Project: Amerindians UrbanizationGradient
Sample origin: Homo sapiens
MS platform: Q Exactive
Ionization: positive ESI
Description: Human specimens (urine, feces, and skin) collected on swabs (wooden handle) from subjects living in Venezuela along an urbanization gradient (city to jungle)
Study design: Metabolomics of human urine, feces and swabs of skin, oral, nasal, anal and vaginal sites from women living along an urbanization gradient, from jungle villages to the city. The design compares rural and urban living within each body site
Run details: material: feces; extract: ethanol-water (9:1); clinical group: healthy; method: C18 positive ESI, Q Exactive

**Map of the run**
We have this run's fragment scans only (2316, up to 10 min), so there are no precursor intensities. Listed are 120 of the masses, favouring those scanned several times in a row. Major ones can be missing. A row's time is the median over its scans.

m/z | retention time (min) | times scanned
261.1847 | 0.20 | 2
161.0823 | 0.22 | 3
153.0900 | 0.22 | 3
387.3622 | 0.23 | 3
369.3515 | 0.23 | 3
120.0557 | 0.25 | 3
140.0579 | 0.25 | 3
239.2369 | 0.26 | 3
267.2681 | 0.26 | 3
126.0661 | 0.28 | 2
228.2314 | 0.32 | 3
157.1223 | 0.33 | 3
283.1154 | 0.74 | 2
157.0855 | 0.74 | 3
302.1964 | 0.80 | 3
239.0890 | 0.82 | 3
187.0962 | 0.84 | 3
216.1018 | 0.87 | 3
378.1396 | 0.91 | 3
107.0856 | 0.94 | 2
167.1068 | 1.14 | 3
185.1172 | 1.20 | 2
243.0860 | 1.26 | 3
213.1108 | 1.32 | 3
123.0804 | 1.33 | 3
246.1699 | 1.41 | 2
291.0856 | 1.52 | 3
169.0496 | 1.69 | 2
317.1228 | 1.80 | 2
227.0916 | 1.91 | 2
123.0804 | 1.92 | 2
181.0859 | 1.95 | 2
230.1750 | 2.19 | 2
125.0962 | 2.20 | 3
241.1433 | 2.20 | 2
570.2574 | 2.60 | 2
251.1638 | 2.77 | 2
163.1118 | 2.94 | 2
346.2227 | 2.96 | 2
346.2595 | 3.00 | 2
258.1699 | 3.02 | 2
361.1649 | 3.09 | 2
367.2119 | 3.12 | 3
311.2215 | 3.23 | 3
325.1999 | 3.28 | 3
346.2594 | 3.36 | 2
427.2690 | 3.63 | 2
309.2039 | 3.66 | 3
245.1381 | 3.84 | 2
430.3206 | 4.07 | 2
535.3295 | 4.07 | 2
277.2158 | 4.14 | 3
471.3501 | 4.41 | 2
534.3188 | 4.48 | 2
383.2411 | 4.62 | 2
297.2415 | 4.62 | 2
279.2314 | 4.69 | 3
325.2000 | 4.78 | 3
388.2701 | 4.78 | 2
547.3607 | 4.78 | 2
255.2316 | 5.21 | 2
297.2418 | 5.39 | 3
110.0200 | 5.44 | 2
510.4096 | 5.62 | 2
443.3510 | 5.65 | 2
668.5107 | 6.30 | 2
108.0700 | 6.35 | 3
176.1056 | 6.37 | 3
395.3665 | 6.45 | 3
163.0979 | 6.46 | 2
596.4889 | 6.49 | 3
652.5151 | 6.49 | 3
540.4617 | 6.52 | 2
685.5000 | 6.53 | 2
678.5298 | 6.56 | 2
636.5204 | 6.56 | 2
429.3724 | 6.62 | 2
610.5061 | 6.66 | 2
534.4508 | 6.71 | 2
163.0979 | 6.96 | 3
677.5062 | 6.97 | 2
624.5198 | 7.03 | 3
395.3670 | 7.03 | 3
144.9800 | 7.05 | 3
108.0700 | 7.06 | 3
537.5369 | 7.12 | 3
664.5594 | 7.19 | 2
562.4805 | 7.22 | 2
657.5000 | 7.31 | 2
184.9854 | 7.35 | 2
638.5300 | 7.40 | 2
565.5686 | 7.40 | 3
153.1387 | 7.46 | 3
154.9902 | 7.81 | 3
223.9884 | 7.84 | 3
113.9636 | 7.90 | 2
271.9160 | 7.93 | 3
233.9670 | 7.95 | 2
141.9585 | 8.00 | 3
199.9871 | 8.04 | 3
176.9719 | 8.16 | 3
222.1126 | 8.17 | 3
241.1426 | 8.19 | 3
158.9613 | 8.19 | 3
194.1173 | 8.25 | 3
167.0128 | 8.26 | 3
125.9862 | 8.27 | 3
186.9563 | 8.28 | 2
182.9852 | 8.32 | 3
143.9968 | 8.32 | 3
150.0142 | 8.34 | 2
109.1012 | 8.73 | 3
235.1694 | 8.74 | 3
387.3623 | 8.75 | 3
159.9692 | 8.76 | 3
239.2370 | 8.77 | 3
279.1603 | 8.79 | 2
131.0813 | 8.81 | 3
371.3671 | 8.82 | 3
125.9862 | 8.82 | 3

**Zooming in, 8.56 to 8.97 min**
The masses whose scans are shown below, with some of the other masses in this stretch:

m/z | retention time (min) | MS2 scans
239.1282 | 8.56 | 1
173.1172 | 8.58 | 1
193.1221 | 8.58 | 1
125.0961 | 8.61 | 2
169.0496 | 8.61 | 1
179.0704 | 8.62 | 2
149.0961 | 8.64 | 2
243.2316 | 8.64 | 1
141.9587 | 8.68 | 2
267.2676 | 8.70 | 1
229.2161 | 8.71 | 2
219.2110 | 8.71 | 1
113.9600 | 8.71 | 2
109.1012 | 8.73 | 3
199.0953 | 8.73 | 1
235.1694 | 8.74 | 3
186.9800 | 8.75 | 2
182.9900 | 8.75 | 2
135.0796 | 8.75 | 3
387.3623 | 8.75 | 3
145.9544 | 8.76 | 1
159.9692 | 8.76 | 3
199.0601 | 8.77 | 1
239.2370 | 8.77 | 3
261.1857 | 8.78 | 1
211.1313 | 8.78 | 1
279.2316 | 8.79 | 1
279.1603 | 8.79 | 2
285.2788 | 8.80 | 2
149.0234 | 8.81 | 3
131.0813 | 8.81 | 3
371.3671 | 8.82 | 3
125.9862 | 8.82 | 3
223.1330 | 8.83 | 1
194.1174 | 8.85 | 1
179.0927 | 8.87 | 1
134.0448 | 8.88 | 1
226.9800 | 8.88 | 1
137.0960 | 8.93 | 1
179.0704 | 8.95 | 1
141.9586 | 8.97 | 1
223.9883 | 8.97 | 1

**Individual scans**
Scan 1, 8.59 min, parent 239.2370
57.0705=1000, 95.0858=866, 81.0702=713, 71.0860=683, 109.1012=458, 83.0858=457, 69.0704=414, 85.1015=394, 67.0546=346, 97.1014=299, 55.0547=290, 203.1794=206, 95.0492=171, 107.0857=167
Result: The ion is C16H31O+. (p = 1.00). Likely class: Fatty Acyls.
Peaks: 55.0547: C4H7+; 57.0705: C4H9+; 67.0546: C5H7+; 69.0704: C5H9+; 71.0860: C5H11+; 81.0702: C6H9+; 83.0858: C6H11+; 85.1015: C6H13+; 95.0858: C7H11+; 97.1014: C7H13+; 107.0857: C8H11+; 109.1012: C8H13+

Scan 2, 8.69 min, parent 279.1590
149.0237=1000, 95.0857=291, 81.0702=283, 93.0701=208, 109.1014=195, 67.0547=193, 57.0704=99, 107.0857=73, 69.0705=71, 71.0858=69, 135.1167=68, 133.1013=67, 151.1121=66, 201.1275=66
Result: Likely formula C16H22O4 ([M+H]+, ion C16H23O4+). (p = 0.97). Likely class: Benzene and substituted derivatives.
Peaks: 57.0704: C4H9+; 67.0547: C5H7+; 69.0705: C5H9+; 71.0858: C5H11+; 81.0702: C6H9+; 93.0701: C7H9+; 95.0857: C7H11+; 107.0857: C8H11+; 109.1014: C8H13+; 149.0237: C8H5O3+; 151.1121: C10H15O+; 201.1275: C14H17O+ (C2H6O3 lost)

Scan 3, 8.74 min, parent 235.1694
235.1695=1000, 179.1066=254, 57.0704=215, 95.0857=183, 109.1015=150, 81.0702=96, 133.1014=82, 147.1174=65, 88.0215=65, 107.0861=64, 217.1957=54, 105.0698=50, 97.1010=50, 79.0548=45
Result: Likely 3,5-Ditert-butyl-4-hydroxybenzaldehyde, CC(C)(C)c1cc(C=O)cc(C(C)(C)C)c1O or a close isomer (C15H22O2, [M+H]+). (p = 0.78).
Peaks: 57.0704: C4H9+; 79.0548: C6H7+; 81.0702: C6H9+; 95.0857: C7H11+; 97.1010: C7H13+; 105.0698: C8H9+; 107.0861: C8H11+; 109.1015: C8H13+; 179.1066: C11H15O2+ (C4H8 lost); 235.1695: precursor
Ranked candidates for C15H22O2 [M+H]+: 39% 3,5-Ditert-butyl-4-hydroxybenzaldehyde, CC(C)(C)c1cc(C=O)cc(C(C)(C)C)c1O; 9% 3,5-Di-tert-butylsalicylaldehyde, CC(C)(C)c1cc(C=O)c(O)c(C(C)(C)C)c1; 52% not listed

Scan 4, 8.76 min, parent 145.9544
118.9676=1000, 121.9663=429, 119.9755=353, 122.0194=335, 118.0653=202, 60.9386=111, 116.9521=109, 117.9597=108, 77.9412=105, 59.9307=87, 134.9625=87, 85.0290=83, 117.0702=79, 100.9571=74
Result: Likely inorganic or metal-containing ion. (p = 0.80)

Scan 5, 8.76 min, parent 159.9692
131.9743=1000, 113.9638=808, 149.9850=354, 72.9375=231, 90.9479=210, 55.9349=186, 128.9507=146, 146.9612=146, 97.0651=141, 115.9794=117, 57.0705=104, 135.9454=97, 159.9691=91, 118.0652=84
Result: Likely inorganic or metal-containing ion. (p = 0.80)

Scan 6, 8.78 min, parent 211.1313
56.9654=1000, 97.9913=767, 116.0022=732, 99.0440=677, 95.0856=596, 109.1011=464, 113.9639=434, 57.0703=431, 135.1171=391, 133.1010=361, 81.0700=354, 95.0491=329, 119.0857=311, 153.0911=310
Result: Fragments with one fitting formula: 119.0857 C9H11+, 109.1011 C8H13+, 95.0856 C7H11+, 81.0700 C6H9+, 57.0703 C4H9+.

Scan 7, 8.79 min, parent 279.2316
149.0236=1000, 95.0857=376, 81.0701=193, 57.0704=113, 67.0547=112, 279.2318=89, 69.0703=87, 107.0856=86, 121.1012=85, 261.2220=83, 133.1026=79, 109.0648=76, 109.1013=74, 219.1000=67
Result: The ion is C18H31O2+.

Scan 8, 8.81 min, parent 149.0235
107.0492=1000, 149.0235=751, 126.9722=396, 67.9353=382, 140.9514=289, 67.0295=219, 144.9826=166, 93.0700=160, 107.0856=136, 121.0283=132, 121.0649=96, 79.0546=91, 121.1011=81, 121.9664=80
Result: Tentative composition C8H5O3+. Much of the strong signal is not assigned to this ion.

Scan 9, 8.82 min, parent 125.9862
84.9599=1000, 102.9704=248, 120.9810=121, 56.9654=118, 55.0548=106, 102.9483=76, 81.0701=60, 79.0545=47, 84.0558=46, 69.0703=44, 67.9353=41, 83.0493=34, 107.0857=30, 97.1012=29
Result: Probably not a sample metabolite as such: calcium adduct ion, CaC3H4NO2+. (p = 0.65)

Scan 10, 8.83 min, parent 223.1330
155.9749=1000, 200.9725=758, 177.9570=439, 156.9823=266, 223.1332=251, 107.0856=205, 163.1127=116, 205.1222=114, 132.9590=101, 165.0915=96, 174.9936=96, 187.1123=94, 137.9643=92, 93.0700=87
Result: The ion is C13H19O3+. This scan alone may not settle the call. Much of the strong signal is not assigned to this ion.

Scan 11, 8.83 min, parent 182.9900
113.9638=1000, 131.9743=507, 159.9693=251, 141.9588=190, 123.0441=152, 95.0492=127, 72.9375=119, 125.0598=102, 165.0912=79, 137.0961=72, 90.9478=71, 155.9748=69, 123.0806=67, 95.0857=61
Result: Likely inorganic or metal-containing ion. This scan alone may not settle the call. (p = 0.78)

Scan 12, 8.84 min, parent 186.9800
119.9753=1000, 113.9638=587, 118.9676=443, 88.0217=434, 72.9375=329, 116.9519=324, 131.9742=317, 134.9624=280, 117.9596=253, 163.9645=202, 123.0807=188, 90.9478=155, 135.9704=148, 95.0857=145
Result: Likely inorganic or metal-containing ion. (p = 0.80)

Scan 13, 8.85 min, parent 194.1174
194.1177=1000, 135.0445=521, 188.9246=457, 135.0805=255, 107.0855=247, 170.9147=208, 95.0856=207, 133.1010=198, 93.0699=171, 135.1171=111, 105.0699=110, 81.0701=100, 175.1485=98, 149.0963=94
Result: Likely formula C11H12O2 ([M+NH4]+, ion C11H16NO2+). (p = 0.85).
Peaks: 81.0701: C6H9+; 93.0699: C7H9+; 95.0856: C7H11+ (C4H5NO2 lost); 105.0699: C8H9+ (C3H7NO2 lost); 107.0855: C8H11+ (C3H5NO2 lost); 135.0445: C8H7O2+ (C3H9N lost); 135.0805: C9H11O+ (C2H5NO lost); 149.0963: C10H13O+ (CH3NO lost); 194.1177: precursor
Ranked candidates: 15% 3,4-Methylenedioxy-N-methylamphetamine (MDMA), CNC(C)Cc1ccc2c(c1)OCO2 as [M+H]+; 4% 1,3-Benzodioxolylbutanamine, CCC(N)Cc1ccc2c(c1)OCO2 as [M+H]+; 3% 2,5-dimethyl-2,3-dihydrochromen-4-one, Cc1cccc2c1C(=O)CC(C)O2 as [M+NH4]+; 78% not listed

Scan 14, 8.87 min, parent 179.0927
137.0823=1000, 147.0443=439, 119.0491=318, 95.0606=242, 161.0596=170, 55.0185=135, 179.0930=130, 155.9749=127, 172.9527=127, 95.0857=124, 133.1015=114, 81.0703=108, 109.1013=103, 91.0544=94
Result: Likely formula C8H10N4O ([M+H]+, ion C8H11N4O+). This scan alone may not settle the call. (p = 0.85).
Peaks: 55.0185: C3H3O+; 81.0703: C6H9+ (C2H2N4O lost); 95.0606: C5H7N2+ (C3H4N2O lost); 137.0823: C6H9N4+ (C2H2O lost); 179.0930: precursor

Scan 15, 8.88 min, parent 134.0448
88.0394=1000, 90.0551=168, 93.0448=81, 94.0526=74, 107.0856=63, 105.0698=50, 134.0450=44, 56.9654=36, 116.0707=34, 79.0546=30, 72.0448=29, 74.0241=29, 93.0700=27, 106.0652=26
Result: [M+H]+ of C4H7NO4; best candidate, uncertain: Aspartic acid, NC(CC(=O)O)C(=O)O. (p = 0.69). Likely class: Carboxylic acids and derivatives.
Peaks: 88.0394: C3H6NO2+ (CH2O2 lost); 90.0551: C3H8NO2+ (CO2 lost); 134.0450: precursor
Ranked candidates for C4H7NO4 [M+H]+: 69% Aspartic acid, NC(CC(=O)O)C(=O)O; 4% 2-(carboxyamino)propanoic acid, CC(NC(=O)O)C(=O)O; 27% not listed

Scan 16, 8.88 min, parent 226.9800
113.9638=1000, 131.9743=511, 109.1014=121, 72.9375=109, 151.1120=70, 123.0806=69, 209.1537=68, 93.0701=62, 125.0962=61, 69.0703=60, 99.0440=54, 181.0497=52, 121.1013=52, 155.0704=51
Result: Probably not a sample metabolite as such: iron adduct ion, FeC8H10NOCl+. (p = 0.67)

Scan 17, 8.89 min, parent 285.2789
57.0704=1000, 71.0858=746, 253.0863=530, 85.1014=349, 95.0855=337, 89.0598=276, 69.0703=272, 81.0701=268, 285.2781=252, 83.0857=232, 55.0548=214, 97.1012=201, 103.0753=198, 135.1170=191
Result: Likely stearic acid, CCCCCCCCCCCCCCCCCC(=O)O or a close isomer (C18H36O2, [M+H]+). (p = 0.81). Likely class: Fatty Acyls.
Peaks: 55.0548: C4H7+; 57.0704: C4H9+; 69.0703: C5H9+; 71.0858: C5H11+; 81.0701: C6H9+; 83.0857: C6H11+; 85.1014: C6H13+; 95.0855: C7H11+; 97.1012: C7H13+; 103.0753: C5H11O2+; 285.2781: precursor
Ranked candidates for C18H36O2 [M+H]+: 25% stearic acid, CCCCCCCCCCCCCCCCCC(=O)O; 6% ethyl hexadecanoate, CCCCCCCCCCCCCCCC(=O)OCC; 69% not listed

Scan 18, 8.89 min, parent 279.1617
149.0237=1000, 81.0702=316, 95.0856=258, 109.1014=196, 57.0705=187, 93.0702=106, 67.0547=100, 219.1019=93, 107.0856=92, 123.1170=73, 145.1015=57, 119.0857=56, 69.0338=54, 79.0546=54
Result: Formula candidates: C13H27O4S+ 0.53. If right, neutral C13H26O4S, [M+H]+. If C13H27O4S+: assigned product ions: 145.1015 C11H13+, 123.1170 C9H15+, 119.0857 C9H11+, 109.1014 C8H13+, 107.0856 C8H11+, 95.0856 C7H11+, 93.0702 C7H9+, 81.0702 C6H9+, 79.0546 C6H7+, 69.0338 C4H5O+, 67.0547 C5H7+, 57.0705 C4H9+.

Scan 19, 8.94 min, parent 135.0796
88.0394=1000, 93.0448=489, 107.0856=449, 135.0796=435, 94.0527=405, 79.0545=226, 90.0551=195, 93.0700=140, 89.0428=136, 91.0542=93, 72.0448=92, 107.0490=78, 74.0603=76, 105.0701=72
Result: Tentative composition C9H11O+. Possibly formed in the source. Much of the strong signal is not assigned to this ion.

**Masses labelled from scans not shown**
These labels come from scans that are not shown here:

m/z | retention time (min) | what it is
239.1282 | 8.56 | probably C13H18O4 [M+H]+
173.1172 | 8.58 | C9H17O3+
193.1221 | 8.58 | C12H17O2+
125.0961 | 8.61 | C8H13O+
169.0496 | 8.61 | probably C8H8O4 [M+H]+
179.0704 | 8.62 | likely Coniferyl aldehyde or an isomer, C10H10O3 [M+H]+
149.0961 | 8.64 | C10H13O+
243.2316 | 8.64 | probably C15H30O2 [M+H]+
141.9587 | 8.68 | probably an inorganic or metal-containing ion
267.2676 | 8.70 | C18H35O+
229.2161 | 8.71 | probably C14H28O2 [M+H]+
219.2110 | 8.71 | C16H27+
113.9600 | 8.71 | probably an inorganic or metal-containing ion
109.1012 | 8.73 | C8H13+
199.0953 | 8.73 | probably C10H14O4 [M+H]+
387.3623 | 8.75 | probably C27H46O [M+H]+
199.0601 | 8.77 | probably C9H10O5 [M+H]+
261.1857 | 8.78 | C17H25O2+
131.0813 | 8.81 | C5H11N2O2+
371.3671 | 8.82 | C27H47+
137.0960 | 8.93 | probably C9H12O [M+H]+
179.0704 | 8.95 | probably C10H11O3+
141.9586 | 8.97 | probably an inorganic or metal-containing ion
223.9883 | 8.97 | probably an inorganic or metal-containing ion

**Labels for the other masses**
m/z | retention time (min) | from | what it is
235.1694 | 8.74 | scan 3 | likely 3,5-Ditert-butyl-4-hydroxybenzaldehyde or an isomer, C15H22O2 [M+H]+, usually a lab contaminant
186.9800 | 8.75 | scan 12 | probably an inorganic or metal-containing ion
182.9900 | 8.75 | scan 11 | probably an inorganic or metal-containing ion
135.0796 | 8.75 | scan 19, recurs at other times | tentatively C9H11O+ (the spectrum may be mixed) (perhaps background, or a peak's tail)
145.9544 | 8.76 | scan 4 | probably an inorganic or metal-containing ion
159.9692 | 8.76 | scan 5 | probably an inorganic or metal-containing ion
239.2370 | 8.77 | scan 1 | C16H31O+
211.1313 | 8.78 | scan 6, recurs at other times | unknown (perhaps background, or a peak's tail)
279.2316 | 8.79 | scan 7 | probably C18H31O2+
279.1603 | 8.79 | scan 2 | probably C16H22O4 [M+H]+
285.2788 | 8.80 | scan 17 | likely stearic acid or an isomer, C18H36O2 [M+H]+
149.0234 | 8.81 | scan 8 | tentatively C8H5O3+ (the spectrum may be mixed)
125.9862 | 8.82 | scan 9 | probably a calcium adduct ion
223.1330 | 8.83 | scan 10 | probably C13H19O3+ (the spectrum may be mixed)
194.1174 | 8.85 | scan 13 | probably C11H12O2 [M+NH4]+
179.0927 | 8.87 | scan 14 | probably C8H10N4O [M+H]+
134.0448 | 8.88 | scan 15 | tentatively Aspartic acid, C4H7NO4 [M+H]+
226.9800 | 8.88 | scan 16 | probably an iron adduct ion